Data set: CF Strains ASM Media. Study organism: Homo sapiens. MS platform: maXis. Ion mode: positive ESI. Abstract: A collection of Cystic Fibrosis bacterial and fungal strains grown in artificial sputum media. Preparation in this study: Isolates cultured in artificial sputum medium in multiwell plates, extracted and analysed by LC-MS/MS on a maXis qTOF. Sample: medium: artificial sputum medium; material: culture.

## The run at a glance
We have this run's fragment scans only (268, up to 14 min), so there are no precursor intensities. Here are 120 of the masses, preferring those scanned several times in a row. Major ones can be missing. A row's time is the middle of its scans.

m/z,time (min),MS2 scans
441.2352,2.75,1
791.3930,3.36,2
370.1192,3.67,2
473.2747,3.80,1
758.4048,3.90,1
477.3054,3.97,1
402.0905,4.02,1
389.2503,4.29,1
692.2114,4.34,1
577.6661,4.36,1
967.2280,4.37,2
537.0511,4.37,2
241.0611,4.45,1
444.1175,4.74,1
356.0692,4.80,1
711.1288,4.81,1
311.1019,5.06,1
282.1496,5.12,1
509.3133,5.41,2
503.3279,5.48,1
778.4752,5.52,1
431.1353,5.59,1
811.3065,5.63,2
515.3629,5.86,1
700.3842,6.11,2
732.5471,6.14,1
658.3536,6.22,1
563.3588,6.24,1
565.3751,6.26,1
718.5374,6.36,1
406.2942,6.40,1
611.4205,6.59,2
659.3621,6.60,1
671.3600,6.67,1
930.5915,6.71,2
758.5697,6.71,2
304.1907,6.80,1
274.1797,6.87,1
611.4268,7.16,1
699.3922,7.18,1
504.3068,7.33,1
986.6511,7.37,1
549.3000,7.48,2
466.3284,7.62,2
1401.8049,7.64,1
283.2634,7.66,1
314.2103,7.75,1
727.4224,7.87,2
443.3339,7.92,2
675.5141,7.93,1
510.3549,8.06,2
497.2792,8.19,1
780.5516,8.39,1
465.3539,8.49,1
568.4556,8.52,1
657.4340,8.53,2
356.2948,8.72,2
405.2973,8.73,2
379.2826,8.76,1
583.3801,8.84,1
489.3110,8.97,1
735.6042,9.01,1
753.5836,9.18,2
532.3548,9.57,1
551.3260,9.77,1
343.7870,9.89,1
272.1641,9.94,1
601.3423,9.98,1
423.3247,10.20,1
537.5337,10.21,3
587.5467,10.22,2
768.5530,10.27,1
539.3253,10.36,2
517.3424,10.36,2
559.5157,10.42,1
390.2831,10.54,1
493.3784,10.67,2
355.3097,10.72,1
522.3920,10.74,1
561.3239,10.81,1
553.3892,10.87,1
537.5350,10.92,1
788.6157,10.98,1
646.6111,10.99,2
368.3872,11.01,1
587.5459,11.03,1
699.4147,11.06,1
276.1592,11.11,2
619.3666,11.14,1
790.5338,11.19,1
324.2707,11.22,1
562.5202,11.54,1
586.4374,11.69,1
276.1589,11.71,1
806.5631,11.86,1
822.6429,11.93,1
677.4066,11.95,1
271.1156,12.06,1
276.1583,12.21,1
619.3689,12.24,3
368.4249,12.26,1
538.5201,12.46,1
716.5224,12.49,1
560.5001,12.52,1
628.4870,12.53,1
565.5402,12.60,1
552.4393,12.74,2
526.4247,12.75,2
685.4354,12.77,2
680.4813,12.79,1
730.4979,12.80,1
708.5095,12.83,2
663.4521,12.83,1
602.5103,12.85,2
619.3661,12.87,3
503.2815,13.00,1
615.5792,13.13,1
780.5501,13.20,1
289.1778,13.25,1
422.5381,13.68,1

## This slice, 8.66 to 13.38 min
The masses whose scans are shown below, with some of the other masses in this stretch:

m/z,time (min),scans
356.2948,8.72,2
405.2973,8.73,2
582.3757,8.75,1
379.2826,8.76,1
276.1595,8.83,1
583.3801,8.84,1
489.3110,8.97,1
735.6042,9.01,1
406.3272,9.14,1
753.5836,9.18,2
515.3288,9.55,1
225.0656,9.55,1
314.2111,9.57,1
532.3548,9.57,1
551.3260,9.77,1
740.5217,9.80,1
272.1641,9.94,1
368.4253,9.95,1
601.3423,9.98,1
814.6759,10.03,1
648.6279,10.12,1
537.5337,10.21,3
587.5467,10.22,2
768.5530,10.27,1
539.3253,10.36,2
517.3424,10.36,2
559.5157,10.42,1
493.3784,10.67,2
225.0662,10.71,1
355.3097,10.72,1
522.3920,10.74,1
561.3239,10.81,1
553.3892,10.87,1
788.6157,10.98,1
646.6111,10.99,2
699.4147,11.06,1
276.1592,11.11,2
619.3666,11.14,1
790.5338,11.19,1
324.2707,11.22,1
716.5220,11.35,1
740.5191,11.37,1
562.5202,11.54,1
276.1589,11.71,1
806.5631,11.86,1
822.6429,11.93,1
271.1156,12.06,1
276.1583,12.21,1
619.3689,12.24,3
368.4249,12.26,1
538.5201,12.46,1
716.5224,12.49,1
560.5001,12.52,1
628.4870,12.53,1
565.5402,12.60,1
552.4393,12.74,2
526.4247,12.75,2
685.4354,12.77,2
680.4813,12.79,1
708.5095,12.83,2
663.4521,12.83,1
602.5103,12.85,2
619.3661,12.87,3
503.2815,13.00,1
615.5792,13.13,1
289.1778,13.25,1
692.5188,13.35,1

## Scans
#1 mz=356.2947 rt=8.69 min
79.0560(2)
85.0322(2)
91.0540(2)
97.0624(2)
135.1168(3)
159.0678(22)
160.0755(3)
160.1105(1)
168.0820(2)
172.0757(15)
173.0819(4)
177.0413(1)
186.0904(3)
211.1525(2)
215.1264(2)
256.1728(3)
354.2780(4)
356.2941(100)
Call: C24H38NO+; most likely C24H37NO as [M+H]+. No structure assigned.
Candidates for C24H37NO [M+H]+, with the chance of each: 3-pentadecyl-2H-isoquinolin-1-one, CCCCCCCCCCCCCCCc1cc2ccccc2c(=O)[nH]1 (0.14) | 3-pentadecyl-1H-quinolin-2-one, CCCCCCCCCCCCCCCc1cc2ccccc2[nH]c1=O (0.05) | 1-methyl-2-tetradecylquinolin-4-one, CCCCCCCCCCCCCCc1cc(=O)c2ccccc2n1C (0.04) | 2-methyl-3-tetradecyl-1H-quinolin-4-one, CCCCCCCCCCCCCCc1c(C)[nH]c2ccccc2c1=O (0.03) | not listed (0.74)

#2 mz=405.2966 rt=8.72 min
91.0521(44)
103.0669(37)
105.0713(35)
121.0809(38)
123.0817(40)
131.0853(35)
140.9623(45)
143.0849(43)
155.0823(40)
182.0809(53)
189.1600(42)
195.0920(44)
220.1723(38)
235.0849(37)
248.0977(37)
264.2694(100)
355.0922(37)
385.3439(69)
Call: By mass alone: 131.0853 C10H11+, 123.0817 C8H11O+. No formula scored well. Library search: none.

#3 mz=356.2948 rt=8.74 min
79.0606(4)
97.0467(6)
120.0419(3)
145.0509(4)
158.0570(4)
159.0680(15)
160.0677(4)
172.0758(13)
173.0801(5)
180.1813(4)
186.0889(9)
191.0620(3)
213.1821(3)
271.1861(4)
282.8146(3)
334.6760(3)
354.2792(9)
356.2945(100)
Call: Best ion formula, uncertain: C24H38NO+. A better scan would help confirm this.

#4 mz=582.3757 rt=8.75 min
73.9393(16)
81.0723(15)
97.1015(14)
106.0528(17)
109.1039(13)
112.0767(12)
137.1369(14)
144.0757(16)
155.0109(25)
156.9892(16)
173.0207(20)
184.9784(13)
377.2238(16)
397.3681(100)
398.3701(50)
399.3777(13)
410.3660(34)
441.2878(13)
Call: A weak lead: LPS 22:0, C28H56NO9P, [M+H]+.

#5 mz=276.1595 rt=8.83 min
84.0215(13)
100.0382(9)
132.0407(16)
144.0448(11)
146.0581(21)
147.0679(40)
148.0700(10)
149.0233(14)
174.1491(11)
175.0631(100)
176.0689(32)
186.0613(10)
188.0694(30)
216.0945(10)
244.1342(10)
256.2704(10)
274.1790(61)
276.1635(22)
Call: Mass differences fit CH4O to 244.1342. Fragment formulas: 244.1342 C15H18NO2+, 188.0694 C11H10NO2+, 149.0233 C8H5O3+, 144.0448 C9H6NO+. C16H22NO3+; most likely C16H21NO3 as [M+H]+. No structure assigned.

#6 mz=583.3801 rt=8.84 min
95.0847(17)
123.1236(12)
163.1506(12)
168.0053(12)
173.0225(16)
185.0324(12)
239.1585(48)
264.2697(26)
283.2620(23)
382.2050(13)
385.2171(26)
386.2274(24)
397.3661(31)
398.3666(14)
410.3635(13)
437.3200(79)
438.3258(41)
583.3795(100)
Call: Mass differences fit C6H10O4 to 437.3200. No formula scored well. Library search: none.

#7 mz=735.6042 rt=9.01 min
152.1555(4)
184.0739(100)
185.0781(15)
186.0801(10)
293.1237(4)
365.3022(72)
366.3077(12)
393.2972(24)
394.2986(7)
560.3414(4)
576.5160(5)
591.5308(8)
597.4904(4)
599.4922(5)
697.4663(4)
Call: Assigned product ions: 293.1237 C11H22N2O5P+, 184.0739 C5H15NO4P+. Best ion formula, uncertain: C40H84N2O7P+.

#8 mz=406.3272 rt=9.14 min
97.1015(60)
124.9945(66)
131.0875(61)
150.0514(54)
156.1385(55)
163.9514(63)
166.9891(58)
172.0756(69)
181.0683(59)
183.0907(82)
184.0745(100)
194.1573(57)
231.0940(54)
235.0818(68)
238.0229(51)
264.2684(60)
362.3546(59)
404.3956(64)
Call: By mass alone: 97.1015 C7H13+. Candidate ion formulas, none certain: C20H44N3O5+ 0.19. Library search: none.

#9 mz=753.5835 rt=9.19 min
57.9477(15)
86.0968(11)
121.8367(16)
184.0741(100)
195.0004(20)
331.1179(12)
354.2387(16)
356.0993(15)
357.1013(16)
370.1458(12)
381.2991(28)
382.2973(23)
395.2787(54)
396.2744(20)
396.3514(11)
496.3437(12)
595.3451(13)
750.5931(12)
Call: Best ion formula, uncertain: C41H83N2NaO6P+. This ion alone may not settle the call.

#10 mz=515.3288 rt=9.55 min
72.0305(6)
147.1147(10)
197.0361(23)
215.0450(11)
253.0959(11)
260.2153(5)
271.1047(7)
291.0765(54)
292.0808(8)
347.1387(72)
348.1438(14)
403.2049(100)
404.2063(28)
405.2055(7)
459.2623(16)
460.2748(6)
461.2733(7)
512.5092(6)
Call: C31H48O4P+; most likely C31H47O4P as [M+H]+. No structure assigned.
Candidates for C31H47O4P [M+H]+, with the chance of each: CC(=O)CP(=O)(Oc1ccc(C(C)(C)C)cc1C(C)(C)C)Oc1ccc(C(C)(C)C)cc1C(C)(C)C (in silico) (0.06) | CC(C)(C)c1cc2c(c(C(C)(C)C)c1)OP(=O)(O)Oc1c(cc(C(C)(C)C)cc1C(C)(C)C)CCC2 (0.06) | not listed (0.88)

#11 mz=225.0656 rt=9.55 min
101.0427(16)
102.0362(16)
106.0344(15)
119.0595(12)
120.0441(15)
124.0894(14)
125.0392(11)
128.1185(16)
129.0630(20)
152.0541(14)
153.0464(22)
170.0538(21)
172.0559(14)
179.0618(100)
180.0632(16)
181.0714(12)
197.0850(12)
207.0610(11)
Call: Tentatively phenazine-1-carboxylic acid, O=C(O)c1cccc2nc3ccccc3nc12 (C13H8N2O2, [M+H]+). Some main peaks are unassigned, so the spectrum may be mixed.

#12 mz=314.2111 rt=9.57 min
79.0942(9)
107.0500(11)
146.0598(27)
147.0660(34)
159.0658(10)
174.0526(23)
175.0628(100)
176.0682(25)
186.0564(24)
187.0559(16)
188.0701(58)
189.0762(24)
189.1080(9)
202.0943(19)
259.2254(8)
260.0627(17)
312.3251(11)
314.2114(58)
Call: Assigned product ions: 188.0701 C11H10NO2+, 186.0564 C11H8NO2+, 146.0598 C9H8NO+, 107.0500 C7H7O+. C20H28NO2+; most likely C20H27NO2 as [M+H]+. No structure assigned.
Candidates for C20H27NO2 [M+H]+, with the chance of each: 1-hydroxy-2-[(Z)-undec-4-enyl]quinolin-4-one, CCCCCCC=CCCCc1cc(=O)c2ccccc2n1O (0.10) | not listed (0.90)

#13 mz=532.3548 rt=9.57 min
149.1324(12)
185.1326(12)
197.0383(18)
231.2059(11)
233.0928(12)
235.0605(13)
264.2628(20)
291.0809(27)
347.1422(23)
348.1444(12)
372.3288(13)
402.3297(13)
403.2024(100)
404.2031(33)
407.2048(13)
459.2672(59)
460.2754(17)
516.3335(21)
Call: Elutes with scan 10, and together they fit one molecule, C31H47O4P, as [M+H]+ there and [M+NH4]+ here. Without that clue: Best ion formula, uncertain: C33H46N3O3+. A better scan would help confirm this.

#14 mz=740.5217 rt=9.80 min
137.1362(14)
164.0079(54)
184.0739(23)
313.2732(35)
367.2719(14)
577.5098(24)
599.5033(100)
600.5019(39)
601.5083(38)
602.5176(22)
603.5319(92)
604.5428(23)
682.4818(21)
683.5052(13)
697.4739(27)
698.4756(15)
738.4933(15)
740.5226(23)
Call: Assigned ions: 603.5319 C39H71O4+, 599.5033 C39H67O4+. The ion is C41H75NO8P+. Class: Glycerophospholipids.

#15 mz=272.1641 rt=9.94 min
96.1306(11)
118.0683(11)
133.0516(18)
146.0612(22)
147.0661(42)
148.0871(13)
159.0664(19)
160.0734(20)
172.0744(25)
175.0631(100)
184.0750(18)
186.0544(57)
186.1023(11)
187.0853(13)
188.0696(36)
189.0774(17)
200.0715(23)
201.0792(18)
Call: C17H22NO2+; most likely C17H21NO2 as [M+H]+. No structure assigned.
Candidates for C17H21NO2 [M+H]+, with the chance of each: 2-heptyl-4-oxo-1H-quinoline-3-carbaldehyde, CCCCCCCc1[nH]c2ccccc2c(=O)c1C=O (0.14) | COc1cccc2c(=O)cc(C3CCCCC3)n(C)c12 (in silico) (0.05) | not listed (0.81)

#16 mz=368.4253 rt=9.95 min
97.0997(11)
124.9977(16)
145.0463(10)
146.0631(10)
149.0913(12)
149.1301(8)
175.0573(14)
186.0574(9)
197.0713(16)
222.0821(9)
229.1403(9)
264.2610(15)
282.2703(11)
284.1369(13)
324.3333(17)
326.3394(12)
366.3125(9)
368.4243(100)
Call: Best ion formula, uncertain: C25H54N+. A better scan would help confirm this.

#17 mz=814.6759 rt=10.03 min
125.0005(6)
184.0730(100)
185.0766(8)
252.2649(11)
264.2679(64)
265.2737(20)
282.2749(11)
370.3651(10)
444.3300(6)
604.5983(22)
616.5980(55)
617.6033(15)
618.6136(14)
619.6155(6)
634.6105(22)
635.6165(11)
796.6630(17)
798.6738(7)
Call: Mass differences fit H2O to 796.6630, C6H12O6 to 634.6105. No formula scored well. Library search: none.

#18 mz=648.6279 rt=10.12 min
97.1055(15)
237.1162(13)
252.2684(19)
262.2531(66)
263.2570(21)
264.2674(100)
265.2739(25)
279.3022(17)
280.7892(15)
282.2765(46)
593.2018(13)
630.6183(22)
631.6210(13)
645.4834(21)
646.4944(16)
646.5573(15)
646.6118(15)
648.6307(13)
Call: [M+H]+ of Cer 42:2;O2, C42H81NO3 (rule-based lipid annotation). Only the total of carbons and double bonds is known.

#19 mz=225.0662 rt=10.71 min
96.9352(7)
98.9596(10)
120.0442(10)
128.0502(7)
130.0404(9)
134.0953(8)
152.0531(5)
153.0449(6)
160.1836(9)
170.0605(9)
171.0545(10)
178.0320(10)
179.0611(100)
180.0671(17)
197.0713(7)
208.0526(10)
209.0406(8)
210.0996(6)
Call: Neutral losses: CH2O2 (formic acid (or H2O + CO)) to 179.0611. Formula C13H8N2O2, ion [M+H]+. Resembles phenazine-1-carboxylic acid (O=C(O)c1cccc2nc3ccccc3nc12) but not peak for peak; possibly an isomer.

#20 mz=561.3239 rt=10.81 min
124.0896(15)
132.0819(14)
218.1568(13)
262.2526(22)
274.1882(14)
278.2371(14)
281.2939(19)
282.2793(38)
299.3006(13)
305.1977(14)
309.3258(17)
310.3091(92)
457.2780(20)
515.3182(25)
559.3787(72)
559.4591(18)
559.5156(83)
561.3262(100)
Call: Mass differences fit CH2O2 to 515.3182. By mass alone: 132.0819 C9H10N+. No formula scored well. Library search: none.

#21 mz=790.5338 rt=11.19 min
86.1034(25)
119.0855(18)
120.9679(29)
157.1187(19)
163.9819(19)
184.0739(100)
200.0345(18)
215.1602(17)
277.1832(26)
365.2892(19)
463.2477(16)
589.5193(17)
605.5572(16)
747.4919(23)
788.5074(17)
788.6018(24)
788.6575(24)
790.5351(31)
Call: Best ion formula, uncertain: C45H77NO8P+. A better scan would help confirm this.

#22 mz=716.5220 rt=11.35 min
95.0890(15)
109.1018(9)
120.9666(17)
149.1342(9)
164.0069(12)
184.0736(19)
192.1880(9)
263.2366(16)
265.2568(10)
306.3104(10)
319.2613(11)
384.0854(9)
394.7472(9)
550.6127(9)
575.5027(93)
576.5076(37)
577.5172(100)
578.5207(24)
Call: Mass differences fit C2H8NO4P to 575.5027. Best ion formula, uncertain: C39H75NO8P+. Class: Glycerophospholipids.

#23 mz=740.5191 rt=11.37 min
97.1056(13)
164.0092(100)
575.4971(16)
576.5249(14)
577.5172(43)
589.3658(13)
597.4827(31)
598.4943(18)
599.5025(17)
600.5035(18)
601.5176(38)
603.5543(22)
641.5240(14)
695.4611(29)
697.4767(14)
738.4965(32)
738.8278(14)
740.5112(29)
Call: Mass differences fit C2H7N to 695.4611, C2H8NO4P to 599.5025. Best ion formula, uncertain: C39H76NNaO8P+. A better scan would help confirm this.

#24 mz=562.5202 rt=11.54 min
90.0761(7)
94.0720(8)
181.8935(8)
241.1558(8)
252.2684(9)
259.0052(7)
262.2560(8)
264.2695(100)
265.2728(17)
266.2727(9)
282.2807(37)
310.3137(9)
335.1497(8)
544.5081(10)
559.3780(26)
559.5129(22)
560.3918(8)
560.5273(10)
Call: ceramide; Cer 18:1;O2/18:2; C36H67NO3; [M+H]+. Double-bond positions are not determined.

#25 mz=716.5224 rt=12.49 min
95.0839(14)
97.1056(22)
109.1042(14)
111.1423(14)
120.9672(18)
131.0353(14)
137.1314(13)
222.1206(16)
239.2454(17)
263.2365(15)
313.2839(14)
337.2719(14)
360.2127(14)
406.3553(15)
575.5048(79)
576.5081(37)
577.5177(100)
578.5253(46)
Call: PE 34:2, C39H74NO8P, [M+H]+; phosphatidylethanolamine by its class-specific fragments.

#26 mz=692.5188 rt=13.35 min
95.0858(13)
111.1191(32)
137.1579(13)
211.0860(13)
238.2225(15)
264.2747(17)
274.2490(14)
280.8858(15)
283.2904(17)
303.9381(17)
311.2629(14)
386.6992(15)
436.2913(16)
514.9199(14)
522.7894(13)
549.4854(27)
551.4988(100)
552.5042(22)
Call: Assigned ions: 549.4854 C35H65O4+, 95.0858 C7H11+. PE 32:0, C37H74NO8P, [M+H]+; phosphatidylethanolamine by its class-specific fragments. Sum composition; the individual chains are not resolved.

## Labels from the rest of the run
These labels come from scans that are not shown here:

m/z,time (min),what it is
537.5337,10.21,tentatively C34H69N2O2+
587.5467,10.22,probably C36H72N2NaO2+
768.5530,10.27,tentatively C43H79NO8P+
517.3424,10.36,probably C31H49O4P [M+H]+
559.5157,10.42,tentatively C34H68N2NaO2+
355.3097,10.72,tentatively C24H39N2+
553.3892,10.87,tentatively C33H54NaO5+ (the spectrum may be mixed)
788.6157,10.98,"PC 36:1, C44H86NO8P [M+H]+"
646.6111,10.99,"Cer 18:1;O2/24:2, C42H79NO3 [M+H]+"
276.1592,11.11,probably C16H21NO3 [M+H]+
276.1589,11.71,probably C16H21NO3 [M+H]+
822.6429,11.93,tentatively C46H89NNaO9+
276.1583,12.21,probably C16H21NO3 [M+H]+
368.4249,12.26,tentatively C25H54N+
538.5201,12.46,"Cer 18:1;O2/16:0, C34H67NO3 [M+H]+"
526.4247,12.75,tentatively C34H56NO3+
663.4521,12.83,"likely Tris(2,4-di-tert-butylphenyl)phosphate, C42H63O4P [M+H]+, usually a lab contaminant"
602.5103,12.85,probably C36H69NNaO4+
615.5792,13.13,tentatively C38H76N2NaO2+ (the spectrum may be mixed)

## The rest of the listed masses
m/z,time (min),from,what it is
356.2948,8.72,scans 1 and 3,probably C24H37NO [M+H]+
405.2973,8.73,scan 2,no label
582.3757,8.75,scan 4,"tentatively LPS 22:0, C28H56NO9P [M+H]+"
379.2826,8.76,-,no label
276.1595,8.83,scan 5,probably C16H21NO3 [M+H]+
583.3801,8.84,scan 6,no label
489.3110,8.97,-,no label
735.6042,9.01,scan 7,tentatively C40H84N2O7P+
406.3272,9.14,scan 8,no label
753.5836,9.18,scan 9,tentatively C41H83N2NaO6P+
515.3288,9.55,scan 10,probably C31H47O4P [M+H]+
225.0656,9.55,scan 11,"tentatively phenazine-1-carboxylic acid, C13H8N2O2 [M+H]+ (the spectrum may be mixed)"
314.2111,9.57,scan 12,probably C20H27NO2 [M+H]+
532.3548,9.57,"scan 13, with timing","tentatively C33H46N3O3+, though it may just be [M+NH4]+ of the molecule that gives 515.3288 (C31H47O4P)"
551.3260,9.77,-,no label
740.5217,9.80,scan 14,C41H75NO8P+
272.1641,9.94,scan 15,probably C17H21NO2 [M+H]+
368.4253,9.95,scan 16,tentatively C25H54N+
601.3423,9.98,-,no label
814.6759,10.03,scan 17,no label
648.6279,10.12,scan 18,"Cer 42:2;O2, C42H81NO3 [M+H]+"
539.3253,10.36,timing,probably [M+Na]+ of the molecule that gives 517.3424 (C31H49O4P)
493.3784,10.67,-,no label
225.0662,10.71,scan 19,"tentatively phenazine-1-carboxylic acid or an isomer, C13H8N2O2 [M+H]+"
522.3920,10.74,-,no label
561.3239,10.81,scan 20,no label
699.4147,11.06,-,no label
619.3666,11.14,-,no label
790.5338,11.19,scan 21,tentatively C45H77NO8P+
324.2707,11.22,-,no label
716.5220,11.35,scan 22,tentatively C39H75NO8P+
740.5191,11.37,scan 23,tentatively C39H76NNaO8P+
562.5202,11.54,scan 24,"Cer 18:1;O2/18:2, C36H67NO3 [M+H]+"
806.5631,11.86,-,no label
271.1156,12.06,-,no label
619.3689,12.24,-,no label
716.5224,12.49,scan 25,"PE 34:2, C39H74NO8P [M+H]+"
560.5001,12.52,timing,probably [M+Na]+ of the molecule that gives 538.5201 (Cer 18:1;O2/16:0)
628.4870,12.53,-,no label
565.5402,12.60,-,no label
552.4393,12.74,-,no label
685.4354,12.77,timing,"probably [M+Na]+ of the molecule that gives 663.4521 (likely Tris(2,4-di-tert-butylphenyl)phosphate), usually a lab contaminant"
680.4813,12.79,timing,"probably [M+NH4]+ of the molecule that gives 663.4521 (likely Tris(2,4-di-tert-butylphenyl)phosphate), usually a lab contaminant"
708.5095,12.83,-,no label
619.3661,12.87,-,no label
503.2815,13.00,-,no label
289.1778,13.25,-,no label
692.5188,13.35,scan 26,"PE 32:0, C37H74NO8P [M+H]+"

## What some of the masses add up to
- At 10.36 min, 2 masses probably come from one molecule, C31H49O4P: 517.3424 [M+H]+ and 539.3253 [M+Na]+.
- At 12.46 min, 2 masses probably come from one molecule, Cer 18:1;O2/16:0 (C34H67NO3): 538.5201 [M+H]+ and 560.5001 [M+Na]+.
- At 12.83 min, 3 masses probably come from one molecule, likely Tris(2,4-di-tert-butylphenyl)phosphate (C42H63O4P), usually a lab contaminant: 663.4521 [M+H]+, 685.4354 [M+Na]+ and 680.4813 [M+NH4]+.